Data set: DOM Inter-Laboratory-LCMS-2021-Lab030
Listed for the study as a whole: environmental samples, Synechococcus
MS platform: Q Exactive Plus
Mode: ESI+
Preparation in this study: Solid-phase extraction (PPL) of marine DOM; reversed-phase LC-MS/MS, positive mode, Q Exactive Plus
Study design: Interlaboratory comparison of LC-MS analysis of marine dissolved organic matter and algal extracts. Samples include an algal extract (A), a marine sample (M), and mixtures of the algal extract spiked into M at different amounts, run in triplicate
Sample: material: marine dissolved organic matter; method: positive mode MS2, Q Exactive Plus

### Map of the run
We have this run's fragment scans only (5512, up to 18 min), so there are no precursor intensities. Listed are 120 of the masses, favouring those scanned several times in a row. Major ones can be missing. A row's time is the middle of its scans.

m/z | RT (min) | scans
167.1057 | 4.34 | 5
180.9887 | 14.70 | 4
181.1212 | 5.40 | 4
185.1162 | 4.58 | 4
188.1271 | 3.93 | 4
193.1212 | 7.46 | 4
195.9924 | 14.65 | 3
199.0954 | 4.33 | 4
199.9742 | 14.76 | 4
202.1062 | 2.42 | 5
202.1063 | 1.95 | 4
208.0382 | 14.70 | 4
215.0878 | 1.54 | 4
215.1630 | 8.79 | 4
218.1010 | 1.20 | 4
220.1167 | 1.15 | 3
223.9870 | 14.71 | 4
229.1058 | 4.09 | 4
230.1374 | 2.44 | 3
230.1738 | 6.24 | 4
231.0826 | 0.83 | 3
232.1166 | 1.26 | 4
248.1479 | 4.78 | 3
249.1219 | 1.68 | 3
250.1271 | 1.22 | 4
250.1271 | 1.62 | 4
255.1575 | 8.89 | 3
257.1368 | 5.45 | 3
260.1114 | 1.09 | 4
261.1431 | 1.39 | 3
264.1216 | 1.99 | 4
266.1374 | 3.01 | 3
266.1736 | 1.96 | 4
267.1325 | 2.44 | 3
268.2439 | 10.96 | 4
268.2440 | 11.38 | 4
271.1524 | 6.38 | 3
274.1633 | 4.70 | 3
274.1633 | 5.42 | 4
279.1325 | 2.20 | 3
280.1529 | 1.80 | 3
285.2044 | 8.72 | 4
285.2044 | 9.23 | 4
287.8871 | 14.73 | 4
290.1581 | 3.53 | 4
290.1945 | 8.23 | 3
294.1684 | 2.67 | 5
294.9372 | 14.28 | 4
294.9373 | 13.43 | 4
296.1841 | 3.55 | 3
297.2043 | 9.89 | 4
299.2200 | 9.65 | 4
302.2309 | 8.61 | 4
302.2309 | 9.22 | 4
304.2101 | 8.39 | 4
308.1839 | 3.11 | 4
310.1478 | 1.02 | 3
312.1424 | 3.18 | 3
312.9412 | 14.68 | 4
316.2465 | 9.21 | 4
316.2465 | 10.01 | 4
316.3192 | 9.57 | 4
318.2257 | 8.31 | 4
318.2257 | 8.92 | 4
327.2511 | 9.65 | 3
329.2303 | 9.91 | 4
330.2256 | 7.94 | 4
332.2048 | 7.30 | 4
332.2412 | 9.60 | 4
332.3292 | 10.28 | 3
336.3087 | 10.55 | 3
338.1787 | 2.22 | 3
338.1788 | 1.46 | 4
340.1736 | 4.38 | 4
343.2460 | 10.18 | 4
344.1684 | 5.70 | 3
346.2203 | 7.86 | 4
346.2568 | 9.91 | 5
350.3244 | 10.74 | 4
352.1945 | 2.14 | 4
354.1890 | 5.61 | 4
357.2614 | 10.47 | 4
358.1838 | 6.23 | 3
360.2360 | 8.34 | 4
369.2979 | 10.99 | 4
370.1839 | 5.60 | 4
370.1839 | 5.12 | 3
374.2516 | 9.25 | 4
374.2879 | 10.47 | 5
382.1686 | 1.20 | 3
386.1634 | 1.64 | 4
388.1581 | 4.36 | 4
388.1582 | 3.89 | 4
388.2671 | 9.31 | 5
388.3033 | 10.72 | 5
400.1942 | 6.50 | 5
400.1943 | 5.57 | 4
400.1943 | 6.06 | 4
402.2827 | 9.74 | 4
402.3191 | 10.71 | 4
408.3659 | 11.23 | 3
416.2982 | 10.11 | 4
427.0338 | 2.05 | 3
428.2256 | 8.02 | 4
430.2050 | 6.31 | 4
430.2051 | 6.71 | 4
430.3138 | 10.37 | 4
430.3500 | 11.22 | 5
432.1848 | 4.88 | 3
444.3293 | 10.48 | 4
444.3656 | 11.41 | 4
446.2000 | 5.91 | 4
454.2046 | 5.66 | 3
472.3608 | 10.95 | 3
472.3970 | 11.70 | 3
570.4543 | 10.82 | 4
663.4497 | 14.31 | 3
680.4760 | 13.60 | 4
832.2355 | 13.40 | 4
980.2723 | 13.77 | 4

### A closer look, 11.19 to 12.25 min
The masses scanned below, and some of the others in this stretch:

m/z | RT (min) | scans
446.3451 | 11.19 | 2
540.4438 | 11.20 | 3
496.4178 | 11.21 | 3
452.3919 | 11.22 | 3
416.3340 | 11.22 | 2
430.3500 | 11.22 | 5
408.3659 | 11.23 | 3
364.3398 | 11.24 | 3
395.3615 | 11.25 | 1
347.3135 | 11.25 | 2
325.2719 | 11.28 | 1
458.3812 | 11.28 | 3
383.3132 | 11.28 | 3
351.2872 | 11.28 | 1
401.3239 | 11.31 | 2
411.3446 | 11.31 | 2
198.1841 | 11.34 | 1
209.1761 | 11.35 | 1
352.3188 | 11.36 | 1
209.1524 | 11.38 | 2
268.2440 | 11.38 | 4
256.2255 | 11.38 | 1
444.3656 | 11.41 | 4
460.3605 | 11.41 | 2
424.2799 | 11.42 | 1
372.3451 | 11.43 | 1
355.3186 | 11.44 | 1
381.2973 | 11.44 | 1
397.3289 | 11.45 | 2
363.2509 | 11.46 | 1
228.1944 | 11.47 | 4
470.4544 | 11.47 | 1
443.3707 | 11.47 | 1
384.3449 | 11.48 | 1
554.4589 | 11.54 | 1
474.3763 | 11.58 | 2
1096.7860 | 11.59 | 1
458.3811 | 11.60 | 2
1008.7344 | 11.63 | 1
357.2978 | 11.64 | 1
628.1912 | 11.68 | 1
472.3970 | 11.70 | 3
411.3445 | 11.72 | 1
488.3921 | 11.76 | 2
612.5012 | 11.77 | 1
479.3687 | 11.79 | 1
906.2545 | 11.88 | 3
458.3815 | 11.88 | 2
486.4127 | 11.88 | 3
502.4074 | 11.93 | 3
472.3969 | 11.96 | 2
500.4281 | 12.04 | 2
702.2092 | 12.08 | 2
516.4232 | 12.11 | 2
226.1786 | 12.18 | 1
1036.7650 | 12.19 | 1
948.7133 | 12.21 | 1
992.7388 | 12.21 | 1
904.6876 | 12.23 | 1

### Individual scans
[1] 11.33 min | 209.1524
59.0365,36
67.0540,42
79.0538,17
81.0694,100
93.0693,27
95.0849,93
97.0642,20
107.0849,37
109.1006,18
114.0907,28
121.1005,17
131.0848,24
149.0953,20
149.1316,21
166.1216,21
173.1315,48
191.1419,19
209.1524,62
The ion is C13H21O2+. Estimated probability 1.00.
Annotated peaks:
209.1524 = C13H21O2+ (precursor)
191.1419 = C13H19O+ loss of H2O
173.1315 = C13H17+ loss of 2 H2O
149.1316 = C11H17+ loss of C2H4O2
149.0953 = C10H13O+ loss of C3H8O
131.0848 = C10H11+
121.1005 = C9H13+ loss of C4H8O2
109.1006 = C8H13+ loss of C5H8O2
107.0849 = C8H11+ loss of C5H10O2
97.0642 = C6H9O+ loss of C7H12O
95.0849 = C7H11+ loss of C6H10O2
93.0693 = C7H9+ loss of C6H12O2
81.0694 = C6H9+ loss of C7H12O2
79.0538 = C6H7+ loss of C7H14O2
67.0540 = C5H7+ loss of C8H14O2

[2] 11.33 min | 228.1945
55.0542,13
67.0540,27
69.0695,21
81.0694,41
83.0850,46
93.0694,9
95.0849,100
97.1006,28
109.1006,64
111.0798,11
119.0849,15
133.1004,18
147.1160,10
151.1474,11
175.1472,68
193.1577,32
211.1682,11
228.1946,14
The ion is C13H26NO2+. Estimated probability 1.00. Class: Fatty Acyls.
Annotated peaks:
228.1946 = C13H26NO2+ (precursor)
211.1682 = C13H23O2+ loss of NH3
193.1577 = C13H21O+ loss of H2O + NH3
175.1472 = C13H19+ loss of 2 H2O + NH3
151.1474 = C11H19+ loss of C2H7NO2
147.1160 = C11H15+
133.1004 = C10H13+
119.0849 = C9H11+
111.0798 = C7H11O+ loss of C6H15NO
109.1006 = C8H13+ loss of C5H13NO2
97.1006 = C7H13+ loss of C6H13NO2
95.0849 = C7H11+ loss of C6H15NO2
93.0694 = C7H9+
83.0850 = C6H11+ loss of C7H15NO2
81.0694 = C6H9+ loss of C7H17NO2
69.0695 = C5H9+ loss of C8H17NO2
67.0540 = C5H7+ loss of C8H19NO2
55.0542 = C4H7+ loss of C9H19NO2

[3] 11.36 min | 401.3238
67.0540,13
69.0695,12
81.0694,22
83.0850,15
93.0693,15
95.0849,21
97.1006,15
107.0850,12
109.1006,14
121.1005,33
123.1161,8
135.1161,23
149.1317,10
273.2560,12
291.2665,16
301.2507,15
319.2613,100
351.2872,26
Ion C23H45O5+, likely [M+H]+ of C23H44O5; structure open. Estimated probability 0.99.
Annotated peaks:
351.2872 = C22H39O3+
319.2613 = C21H35O2+
301.2507 = C21H33O+
291.2665 = C20H35O+
273.2560 = C20H33+
149.1317 = C11H17+
135.1161 = C10H15+
123.1161 = C9H15+
121.1005 = C9H13+
109.1006 = C8H13+
107.0850 = C8H11+
97.1006 = C7H13+
95.0849 = C7H11+
93.0693 = C7H9+
83.0850 = C6H11+
81.0694 = C6H9+
69.0695 = C5H9+
67.0540 = C5H7+

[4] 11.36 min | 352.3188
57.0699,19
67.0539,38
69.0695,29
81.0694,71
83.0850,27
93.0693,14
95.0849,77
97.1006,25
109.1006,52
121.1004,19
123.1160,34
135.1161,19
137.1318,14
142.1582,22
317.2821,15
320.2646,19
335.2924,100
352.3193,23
The ion is C22H42NO2+. Estimated probability 1.00.
Annotated peaks:
352.3193 = C22H42NO2+ (precursor)
335.2924 = C22H39O2+ loss of NH3
317.2821 = C22H37O+ loss of H2O + NH3
137.1318 = C10H17+
135.1161 = C10H15+
123.1160 = C9H15+
121.1004 = C9H13+
109.1006 = C8H13+
97.1006 = C7H13+
95.0849 = C7H11+
93.0693 = C7H9+
83.0850 = C6H11+
81.0694 = C6H9+
69.0695 = C5H9+
67.0539 = C5H7+
57.0699 = C4H9+

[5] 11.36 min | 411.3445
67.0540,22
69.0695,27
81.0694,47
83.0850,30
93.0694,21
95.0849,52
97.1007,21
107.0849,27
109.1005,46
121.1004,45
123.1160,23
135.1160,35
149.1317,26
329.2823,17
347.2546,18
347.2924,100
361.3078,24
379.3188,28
Ion C25H47O4+, likely [M+H]+ of C25H46O4; structure open. Estimated probability 0.93. Class: Fatty Acyls.
Annotated peaks:
379.3188 = C24H43O3+ loss of CH4O
361.3078 = C24H41O2+
347.2924 = C23H39O2+
329.2823 = C23H37O+
149.1317 = C11H17+
135.1160 = C10H15+
123.1160 = C9H15+
121.1004 = C9H13+
109.1005 = C8H13+
107.0849 = C8H11+
97.1007 = C7H13+
95.0849 = C7H11+
93.0694 = C7H9+
83.0850 = C6H11+
81.0694 = C6H9+
69.0695 = C5H9+
67.0540 = C5H7+
Structure candidates for C25H46O4 [M+H]+, most likely first:
0.14 COC(=O)CCCCCCCCCC=CCCCCCCCCCCC(=O)OC (in silico)
0.86 not listed

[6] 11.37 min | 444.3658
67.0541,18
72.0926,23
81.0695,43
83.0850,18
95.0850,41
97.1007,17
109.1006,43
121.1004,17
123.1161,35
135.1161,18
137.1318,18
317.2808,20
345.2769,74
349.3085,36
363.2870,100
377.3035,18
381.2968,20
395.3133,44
Ion C25H50NO5+, likely [M+NH4]+ of C25H46O5; structure open. Estimated probability 0.98. Class: Fatty Acyls.
Annotated peaks:
395.3133 = C24H43O4+
381.2968 = C23H41O4+
377.3035 = C24H41O3+
363.2870 = C23H39O3+
349.3085 = C23H41O2+
345.2769 = C23H37O2+
137.1318 = C10H17+
135.1161 = C10H15+
123.1161 = C9H15+
121.1004 = C9H13+
109.1006 = C8H13+
97.1007 = C7H13+
95.0850 = C7H11+
83.0850 = C6H11+
81.0695 = C6H9+
67.0541 = C5H7+

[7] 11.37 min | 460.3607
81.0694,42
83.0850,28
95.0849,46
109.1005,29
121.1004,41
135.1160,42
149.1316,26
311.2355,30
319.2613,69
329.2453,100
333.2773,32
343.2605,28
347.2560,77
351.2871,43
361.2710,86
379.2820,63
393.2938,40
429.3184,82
Ion C25H50NO6+, likely [M+NH4]+ of C25H46O6; structure open. Estimated probability 0.96.
Annotated peaks:
429.3184 = C24H45O6+ loss of CH5N
379.2820 = C23H39O4+
361.2710 = C23H37O3+
351.2871 = C22H39O3+
347.2560 = C22H35O3+
343.2605 = C23H35O2+
333.2773 = C22H37O2+
329.2453 = C22H33O2+
149.1316 = C11H17+
135.1160 = C10H15+
121.1004 = C9H13+
109.1005 = C8H13+
95.0849 = C7H11+
83.0850 = C6H11+
81.0694 = C6H9+

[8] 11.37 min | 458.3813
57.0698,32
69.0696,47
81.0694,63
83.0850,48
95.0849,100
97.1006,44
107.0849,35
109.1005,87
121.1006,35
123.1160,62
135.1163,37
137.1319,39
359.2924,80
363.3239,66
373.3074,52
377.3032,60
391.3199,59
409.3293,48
The ion is C26H52NO5+. Estimated probability 1.00.
Annotated peaks:
409.3293 = C25H45O4+
377.3032 = C24H41O3+
373.3074 = C25H41O2+
363.3239 = C24H43O2+
359.2924 = C24H39O2+
137.1319 = C10H17+
135.1163 = C10H15+
123.1160 = C9H15+
121.1006 = C9H13+
109.1005 = C8H13+
107.0849 = C8H11+
97.1006 = C7H13+
95.0849 = C7H11+
83.0850 = C6H11+
81.0694 = C6H9+
69.0696 = C5H9+
57.0698 = C4H9+

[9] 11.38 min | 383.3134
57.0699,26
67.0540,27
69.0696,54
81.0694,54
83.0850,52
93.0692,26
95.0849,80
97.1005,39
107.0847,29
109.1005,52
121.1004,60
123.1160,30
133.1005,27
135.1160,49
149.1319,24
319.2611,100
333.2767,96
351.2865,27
Comes out with scan 3, and the two masses fit one molecule, C23H44O5, as [M+H]+ there and [M+H-H2O]+ here. That would make the ion C23H43O4+.
Annotated peaks:
351.2865 = C22H39O3+ loss of CH4O
333.2767 = C22H37O2+
149.1319 = C11H17+
135.1160 = C10H15+
133.1005 = C10H13+
123.1160 = C9H15+
121.1004 = C9H13+
109.1005 = C8H13+
107.0847 = C8H11+
97.1005 = C7H13+
95.0849 = C7H11+
93.0692 = C7H9+
83.0850 = C6H11+
81.0694 = C6H9+
69.0696 = C5H9+
67.0540 = C5H7+
57.0699 = C4H9+

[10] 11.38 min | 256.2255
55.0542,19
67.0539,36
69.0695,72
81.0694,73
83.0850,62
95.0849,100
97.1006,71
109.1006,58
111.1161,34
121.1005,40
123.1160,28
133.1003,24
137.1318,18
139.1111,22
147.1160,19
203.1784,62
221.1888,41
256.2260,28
The ion is C15H30NO2+. Estimated probability 1.00.
Annotated peaks:
256.2260 = C15H30NO2+ (precursor)
221.1888 = C15H25O+ loss of H2O + NH3
203.1784 = C15H23+ loss of 2 H2O + NH3
139.1111 = C9H15O+ loss of C6H15NO
137.1318 = C10H17+ loss of C5H13NO2
133.1003 = C10H13+
123.1160 = C9H15+ loss of C6H15NO2
121.1005 = C9H13+
111.1161 = C8H15+ loss of C7H15NO2
109.1006 = C8H13+ loss of C7H17NO2
97.1006 = C7H13+ loss of C8H17NO2
95.0849 = C7H11+ loss of C8H19NO2
83.0850 = C6H11+ loss of C9H19NO2
81.0694 = C6H9+ loss of C9H21NO2
69.0695 = C5H9+ loss of C10H21NO2
67.0539 = C5H7+ loss of C10H23NO2
55.0542 = C4H7+

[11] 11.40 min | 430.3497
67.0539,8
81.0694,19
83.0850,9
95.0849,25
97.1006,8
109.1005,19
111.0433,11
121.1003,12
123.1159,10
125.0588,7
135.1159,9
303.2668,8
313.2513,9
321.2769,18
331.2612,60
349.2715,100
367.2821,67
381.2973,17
Ion C24H48NO5+, likely [M+NH4]+ of C24H44O5; structure open. Estimated probability 1.00.
Annotated peaks:
381.2973 = C23H41O4+
367.2821 = C22H39O4+
349.2715 = C22H37O3+
331.2612 = C22H35O2+
321.2769 = C21H37O2+
313.2513 = C22H33O+
303.2668 = C21H35O+
135.1159 = C10H15+
125.0588 = C7H9O2+
123.1159 = C9H15+
121.1003 = C9H13+
111.0433 = C6H7O2+
109.1005 = C8H13+
97.1006 = C7H13+
95.0849 = C7H11+
83.0850 = C6H11+
81.0694 = C6H9+
67.0539 = C5H7+
Structure candidates for C24H44O5 [M+NH4]+, most likely first:
0.17 CCCCCCCCCCCCCCCCC1(OC)C=CC(CC(=O)OC)OO1
0.83 not listed

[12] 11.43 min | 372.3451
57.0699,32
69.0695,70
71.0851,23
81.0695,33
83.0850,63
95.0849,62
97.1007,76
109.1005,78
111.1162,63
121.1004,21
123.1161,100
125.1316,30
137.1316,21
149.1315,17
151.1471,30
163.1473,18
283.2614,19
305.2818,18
Ion C22H46NO3+, likely [M+NH4]+ of C22H42O3; structure open. Estimated probability 0.97.
Annotated peaks:
305.2818 = C21H37O+
283.2614 = C18H35O2+ loss of C4H11NO
163.1473 = C12H19+
151.1471 = C11H19+
149.1315 = C11H17+
137.1316 = C10H17+
125.1316 = C9H17+
123.1161 = C9H15+
121.1004 = C9H13+
111.1162 = C8H15+
109.1005 = C8H13+
97.1007 = C7H13+
95.0849 = C7H11+
83.0850 = C6H11+
81.0695 = C6H9+
71.0851 = C5H11+
69.0695 = C5H9+
57.0699 = C4H9+

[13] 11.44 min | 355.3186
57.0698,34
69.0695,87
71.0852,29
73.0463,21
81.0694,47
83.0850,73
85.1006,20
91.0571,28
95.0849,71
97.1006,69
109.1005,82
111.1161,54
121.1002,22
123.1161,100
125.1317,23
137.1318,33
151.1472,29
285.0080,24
Elutes with scan 12, and the two masses fit one molecule, C22H42O3, as [M+NH4]+ there and [M+H]+ here. So this ion is probably C22H43O3+.
Annotated peaks:
151.1472 = C11H19+
137.1318 = C10H17+
125.1317 = C9H17+
123.1161 = C9H15+
121.1002 = C9H13+
111.1161 = C8H15+
109.1005 = C8H13+
97.1006 = C7H13+
95.0849 = C7H11+
85.1006 = C6H13+
83.0850 = C6H11+
81.0694 = C6H9+
71.0852 = C5H11+
69.0695 = C5H9+
57.0698 = C4H9+

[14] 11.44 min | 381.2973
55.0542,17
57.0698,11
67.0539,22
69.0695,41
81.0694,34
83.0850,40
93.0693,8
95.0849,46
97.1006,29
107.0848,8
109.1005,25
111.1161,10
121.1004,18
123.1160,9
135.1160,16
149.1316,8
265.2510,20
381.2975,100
The ion is C23H41O4+. Estimated probability 1.00. Class: Glycerolipids.
Annotated peaks:
381.2975 = C23H41O4+ (precursor)
265.2510 = C18H33O+ loss of C5H8O3
149.1316 = C11H17+
135.1160 = C10H15+
123.1160 = C9H15+
121.1004 = C9H13+
111.1161 = C8H15+
109.1005 = C8H13+
107.0848 = C8H11+
97.1006 = C7H13+
95.0849 = C7H11+
93.0693 = C7H9+
83.0850 = C6H11+
81.0694 = C6H9+
69.0695 = C5H9+
67.0539 = C5H7+
57.0698 = C4H9+
55.0542 = C4H7+

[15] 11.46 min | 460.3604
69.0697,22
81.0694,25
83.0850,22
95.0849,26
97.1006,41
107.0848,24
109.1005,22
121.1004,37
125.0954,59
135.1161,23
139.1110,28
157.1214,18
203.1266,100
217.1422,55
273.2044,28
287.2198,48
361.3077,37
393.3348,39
Ion C25H50NO6+, likely [M+NH4]+ of C25H46O6; structure open. Estimated probability 0.90.
Annotated peaks:
361.3077 = C24H41O2+
287.2198 = C16H31O4+ loss of C9H19NO2
273.2044 = C15H29O4+ loss of C10H21NO2
217.1422 = C11H21O4+
203.1266 = C10H19O4+
157.1214 = C9H17O2+
139.1110 = C9H15O+
135.1161 = C10H15+
125.0954 = C8H13O+
121.1004 = C9H13+
109.1005 = C8H13+
107.0848 = C8H11+
97.1006 = C7H13+
95.0849 = C7H11+
83.0850 = C6H11+
81.0694 = C6H9+
69.0697 = C5H9+

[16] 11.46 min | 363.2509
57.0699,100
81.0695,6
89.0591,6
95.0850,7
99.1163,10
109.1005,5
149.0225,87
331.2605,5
The ion is C22H35O4+. Estimated probability 0.99. Class: Benzene and substituted derivatives.
Annotated peaks:
149.0225 = C8H5O3+
109.1005 = C8H13+
99.1163 = C7H15+
95.0850 = C7H11+
81.0695 = C6H9+
57.0699 = C4H9+
Structure candidates for C22H34O4 [M+H]+, most likely first:
0.09 Diisoheptyl phthalate, CC(C)CCCCOC(=O)c1ccccc1C(=O)OCCCCC(C)C
0.03 Diheptyl phthalate, CCCCCCCOC(=O)c1ccccc1C(=O)OCCCCCCC
0.88 not listed

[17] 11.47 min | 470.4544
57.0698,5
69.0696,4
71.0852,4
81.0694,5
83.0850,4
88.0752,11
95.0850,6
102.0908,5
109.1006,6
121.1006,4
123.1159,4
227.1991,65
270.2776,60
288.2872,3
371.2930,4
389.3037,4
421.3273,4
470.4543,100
The ion is C29H60NO3+. Estimated probability 0.91.
Annotated peaks:
470.4543 = C29H60NO3+ (precursor)
288.2872 = C17H38NO2+ loss of C12H22O
270.2776 = C17H36NO+
227.1991 = C14H27O2+
123.1159 = C9H15+
121.1006 = C9H13+
109.1006 = C8H13+
95.0850 = C7H11+
83.0850 = C6H11+
81.0694 = C6H9+
71.0852 = C5H11+
69.0696 = C5H9+
57.0698 = C4H9+

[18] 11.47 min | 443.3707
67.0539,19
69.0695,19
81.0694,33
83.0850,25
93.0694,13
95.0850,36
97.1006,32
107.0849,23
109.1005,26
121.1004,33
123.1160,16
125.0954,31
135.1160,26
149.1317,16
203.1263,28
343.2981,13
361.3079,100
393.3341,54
Ion C26H51O5+, likely [M+H]+ of C26H50O5; structure open. Estimated probability 0.99.
Annotated peaks:
393.3341 = C25H45O3+
361.3079 = C24H41O2+
343.2981 = C24H39O+
203.1263 = C10H19O4+
149.1317 = C11H17+
135.1160 = C10H15+
125.0954 = C8H13O+
123.1160 = C9H15+
121.1004 = C9H13+
109.1005 = C8H13+
107.0849 = C8H11+
97.1006 = C7H13+
95.0850 = C7H11+
93.0694 = C7H9+
83.0850 = C6H11+
81.0694 = C6H9+
69.0695 = C5H9+
67.0539 = C5H7+

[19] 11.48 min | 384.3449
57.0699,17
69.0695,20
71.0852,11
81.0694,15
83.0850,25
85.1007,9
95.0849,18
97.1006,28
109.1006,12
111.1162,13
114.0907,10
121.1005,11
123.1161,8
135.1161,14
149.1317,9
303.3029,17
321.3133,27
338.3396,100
Ion C23H46NO3+, likely [M+H]+ of C23H45NO3; structure open. Estimated probability 0.97.
Annotated peaks:
338.3396 = C22H44NO+ loss of CH2O2
321.3133 = C22H41O+ loss of CH5NO2
303.3029 = C22H39+
149.1317 = C11H17+
135.1161 = C10H15+
123.1161 = C9H15+
121.1005 = C9H13+
114.0907 = C6H12NO+
111.1162 = C8H15+
109.1006 = C8H13+
97.1006 = C7H13+
95.0849 = C7H11+
85.1007 = C6H13+
83.0850 = C6H11+
81.0694 = C6H9+
71.0852 = C5H11+
69.0695 = C5H9+
57.0699 = C4H9+
Structure candidates for C23H45NO3 [M+H]+, most likely first:
0.14 23-amino-23-oxotricosanoic acid, NC(=O)CCCCCCCCCCCCCCCCCCCCCC(=O)O
0.86 not listed

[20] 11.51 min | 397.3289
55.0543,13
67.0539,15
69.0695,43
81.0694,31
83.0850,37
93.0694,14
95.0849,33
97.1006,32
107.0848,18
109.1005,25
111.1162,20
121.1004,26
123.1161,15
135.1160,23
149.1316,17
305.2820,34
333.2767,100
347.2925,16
The ion is C24H45O4+. Estimated probability 1.00.
Annotated peaks:
347.2925 = C23H39O2+
333.2767 = C22H37O2+
305.2820 = C21H37O+ loss of C3H8O3
149.1316 = C11H17+
135.1160 = C10H15+
123.1161 = C9H15+
121.1004 = C9H13+
111.1162 = C8H15+
109.1005 = C8H13+
107.0848 = C8H11+
97.1006 = C7H13+
95.0849 = C7H11+
93.0694 = C7H9+
83.0850 = C6H11+
81.0694 = C6H9+
69.0695 = C5H9+
67.0539 = C5H7+
55.0543 = C4H7+

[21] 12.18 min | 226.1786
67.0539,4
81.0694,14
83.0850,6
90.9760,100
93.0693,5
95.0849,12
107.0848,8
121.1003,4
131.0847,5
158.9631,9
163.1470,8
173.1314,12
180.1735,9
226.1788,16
Tentative composition C13H24NO2+. Some main peaks are unassigned, so the spectrum may be mixed.

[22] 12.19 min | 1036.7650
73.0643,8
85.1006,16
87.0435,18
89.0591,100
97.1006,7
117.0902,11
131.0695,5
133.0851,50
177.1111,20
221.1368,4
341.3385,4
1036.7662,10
Ion C52H110NO18+, likely [M+NH4]+ of C52H106O18; structure open. Estimated probability 0.84.
Annotated peaks:
1036.7662 = C52H110NO18+ (precursor)
341.3385 = C22H45O2+
221.1368 = C10H21O5+
177.1111 = C8H17O4+
133.0851 = C6H13O3+
131.0695 = C6H11O3+
117.0902 = C6H13O2+
97.1006 = C7H13+
89.0591 = C4H9O2+
87.0435 = C4H7O2+
85.1006 = C6H13+
73.0643 = C4H9O+
Structure candidates for C52H106O18 [M+NH4]+, most likely first:
0.48 CCCCCCCCCCCCCCCCCCOCCOCCOCCOCCOCCOCCOCCOCCOCCOCCOCCOCCOCCOCCOCCOCCOCCO
0.52 not listed

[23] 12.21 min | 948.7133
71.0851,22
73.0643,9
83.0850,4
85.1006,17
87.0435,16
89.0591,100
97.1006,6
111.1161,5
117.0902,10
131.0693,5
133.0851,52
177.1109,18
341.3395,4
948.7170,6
Ion C48H102NO16+, likely [M+NH4]+ of C48H98O16; structure open. Estimated probability 0.88.
Annotated peaks:
948.7170 = C48H102NO16+ (precursor)
341.3395 = C22H45O2+
177.1109 = C8H17O4+
133.0851 = C6H13O3+
131.0693 = C6H11O3+
117.0902 = C6H13O2+
111.1161 = C8H15+
97.1006 = C7H13+
89.0591 = C4H9O2+
87.0435 = C4H7O2+
85.1006 = C6H13+
83.0850 = C6H11+
73.0643 = C4H9O+
71.0851 = C5H11+
Structure candidates for C48H98O16 [M+NH4]+, most likely first:
0.48 CCCCCCCCCCCCCCCCCCOCCOCCOCCOCCOCCOCCOCCOCCOCCOCCOCCOCCOCCOCCOCCO
0.52 not listed

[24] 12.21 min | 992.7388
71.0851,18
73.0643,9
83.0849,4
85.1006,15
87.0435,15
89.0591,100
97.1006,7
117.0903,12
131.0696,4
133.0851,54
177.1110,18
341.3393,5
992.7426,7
[M+NH4]+ of C50H102O17; a weak lead is CCCCCCCCCCCCCCCCCCOCCOCCOCCOCCOCCOCCOCCOCCOCCOCCOCCOCCOCCOCCOCCOCCO or something close to it. Estimated probability 0.52.
Annotated peaks:
992.7426 = C50H106NO17+ (precursor)
341.3393 = C22H45O2+
177.1110 = C8H17O4+
133.0851 = C6H13O3+
131.0696 = C6H11O3+
117.0903 = C6H13O2+
97.1006 = C7H13+
89.0591 = C4H9O2+
87.0435 = C4H7O2+
85.1006 = C6H13+
83.0849 = C6H11+
73.0643 = C4H9O+
71.0851 = C5H11+

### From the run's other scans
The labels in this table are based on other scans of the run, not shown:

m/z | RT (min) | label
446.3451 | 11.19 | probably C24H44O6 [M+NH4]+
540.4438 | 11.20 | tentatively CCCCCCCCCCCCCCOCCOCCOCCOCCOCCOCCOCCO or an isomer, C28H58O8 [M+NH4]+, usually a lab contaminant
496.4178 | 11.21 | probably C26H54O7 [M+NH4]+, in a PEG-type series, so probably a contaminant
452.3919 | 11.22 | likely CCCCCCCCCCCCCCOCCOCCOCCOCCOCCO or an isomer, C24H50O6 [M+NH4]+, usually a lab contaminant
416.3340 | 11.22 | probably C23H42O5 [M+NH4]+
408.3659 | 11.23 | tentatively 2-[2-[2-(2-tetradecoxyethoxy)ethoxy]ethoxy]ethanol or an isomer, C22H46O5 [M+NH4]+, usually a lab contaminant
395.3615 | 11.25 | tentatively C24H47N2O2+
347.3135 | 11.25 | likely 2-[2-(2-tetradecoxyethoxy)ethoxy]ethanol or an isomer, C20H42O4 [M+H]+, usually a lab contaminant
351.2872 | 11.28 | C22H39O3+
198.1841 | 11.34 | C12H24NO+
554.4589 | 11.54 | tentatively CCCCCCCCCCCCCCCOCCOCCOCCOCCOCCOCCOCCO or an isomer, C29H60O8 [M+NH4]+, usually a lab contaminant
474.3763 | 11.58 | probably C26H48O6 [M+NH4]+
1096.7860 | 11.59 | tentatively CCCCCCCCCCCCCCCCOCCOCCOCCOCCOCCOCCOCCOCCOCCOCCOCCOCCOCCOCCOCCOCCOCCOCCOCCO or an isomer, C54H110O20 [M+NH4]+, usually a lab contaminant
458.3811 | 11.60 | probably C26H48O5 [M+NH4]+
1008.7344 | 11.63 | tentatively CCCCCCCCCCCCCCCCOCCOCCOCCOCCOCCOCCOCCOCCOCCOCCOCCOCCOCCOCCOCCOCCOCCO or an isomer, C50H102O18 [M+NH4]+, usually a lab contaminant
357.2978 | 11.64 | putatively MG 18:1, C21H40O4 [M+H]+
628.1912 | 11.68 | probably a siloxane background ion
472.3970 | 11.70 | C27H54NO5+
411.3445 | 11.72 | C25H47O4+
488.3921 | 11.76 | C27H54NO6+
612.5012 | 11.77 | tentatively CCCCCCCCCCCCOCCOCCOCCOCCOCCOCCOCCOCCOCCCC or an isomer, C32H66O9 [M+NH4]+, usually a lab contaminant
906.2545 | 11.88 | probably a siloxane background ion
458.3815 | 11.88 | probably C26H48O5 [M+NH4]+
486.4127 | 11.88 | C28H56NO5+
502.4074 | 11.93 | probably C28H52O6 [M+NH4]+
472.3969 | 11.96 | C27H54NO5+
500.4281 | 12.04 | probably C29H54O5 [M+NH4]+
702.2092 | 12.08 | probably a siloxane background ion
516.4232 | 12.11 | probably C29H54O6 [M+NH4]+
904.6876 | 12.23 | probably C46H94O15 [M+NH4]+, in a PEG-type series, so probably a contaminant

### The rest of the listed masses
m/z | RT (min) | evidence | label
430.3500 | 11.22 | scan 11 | probably C24H44O5 [M+NH4]+
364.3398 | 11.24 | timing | probably [M+NH4]+ of the molecule that gives 347.3135 (likely 2-[2-(2-tetradecoxyethoxy)ethoxy]ethanol or an isomer), usually a lab contaminant
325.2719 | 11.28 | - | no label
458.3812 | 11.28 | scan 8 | C26H52NO5+
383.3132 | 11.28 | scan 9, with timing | probably [M+H-H2O]+ of the molecule that gives 401.3239 (C23H44O5)
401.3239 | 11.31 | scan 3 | probably C23H44O5 [M+H]+
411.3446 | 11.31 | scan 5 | probably C25H46O4 [M+H]+
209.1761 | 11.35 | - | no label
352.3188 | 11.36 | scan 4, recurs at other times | C22H42NO2+ (perhaps background, or a peak's tail)
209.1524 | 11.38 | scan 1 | C13H21O2+
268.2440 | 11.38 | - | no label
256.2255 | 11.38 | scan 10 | C15H30NO2+
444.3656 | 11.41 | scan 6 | probably C25H46O5 [M+NH4]+
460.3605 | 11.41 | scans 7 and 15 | probably C25H46O6 [M+NH4]+
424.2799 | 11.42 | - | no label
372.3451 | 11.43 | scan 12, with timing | probably [M+NH4]+ of the molecule that gives 355.3186 (C22H42O3)
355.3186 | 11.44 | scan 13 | probably C22H42O3 [M+H]+
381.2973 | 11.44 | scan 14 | C23H41O4+
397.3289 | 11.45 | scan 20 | C24H45O4+
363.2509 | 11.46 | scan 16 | C22H35O4+
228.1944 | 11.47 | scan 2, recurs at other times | C13H26NO2+ (perhaps background, or a peak's tail)
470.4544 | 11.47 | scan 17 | C29H60NO3+
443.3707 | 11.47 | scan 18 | probably C26H50O5 [M+H]+
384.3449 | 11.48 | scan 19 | probably C23H45NO3 [M+H]+
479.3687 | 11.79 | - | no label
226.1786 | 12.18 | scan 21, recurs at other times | tentatively C13H24NO2+ (the spectrum may be mixed) (perhaps background, or a peak's tail)
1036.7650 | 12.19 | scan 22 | probably C52H106O18 [M+NH4]+, in a PEG-type series, so probably a contaminant
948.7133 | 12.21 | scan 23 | probably C48H98O16 [M+NH4]+, in a PEG-type series, so probably a contaminant
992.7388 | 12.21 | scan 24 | tentatively CCCCCCCCCCCCCCCCCCOCCOCCOCCOCCOCCOCCOCCOCCOCCOCCOCCOCCOCCOCCOCCOCCO or an isomer, C50H102O17 [M+NH4]+, usually a lab contaminant

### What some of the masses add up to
- At 11.25 min, 2 masses probably come from one molecule, likely 2-[2-(2-tetradecoxyethoxy)ethoxy]ethanol or an isomer (C20H42O4), usually a lab contaminant: 347.3135 [M+H]+ and 364.3398 [M+NH4]+.
- At 11.31 min, 2 masses probably come from one molecule, C23H44O5: 401.3239 [M+H]+ and 383.3132 [M+H-H2O]+.
- At 11.44 min, 2 masses probably come from one molecule, C22H42O3: 355.3186 [M+H]+ and 372.3451 [M+NH4]+.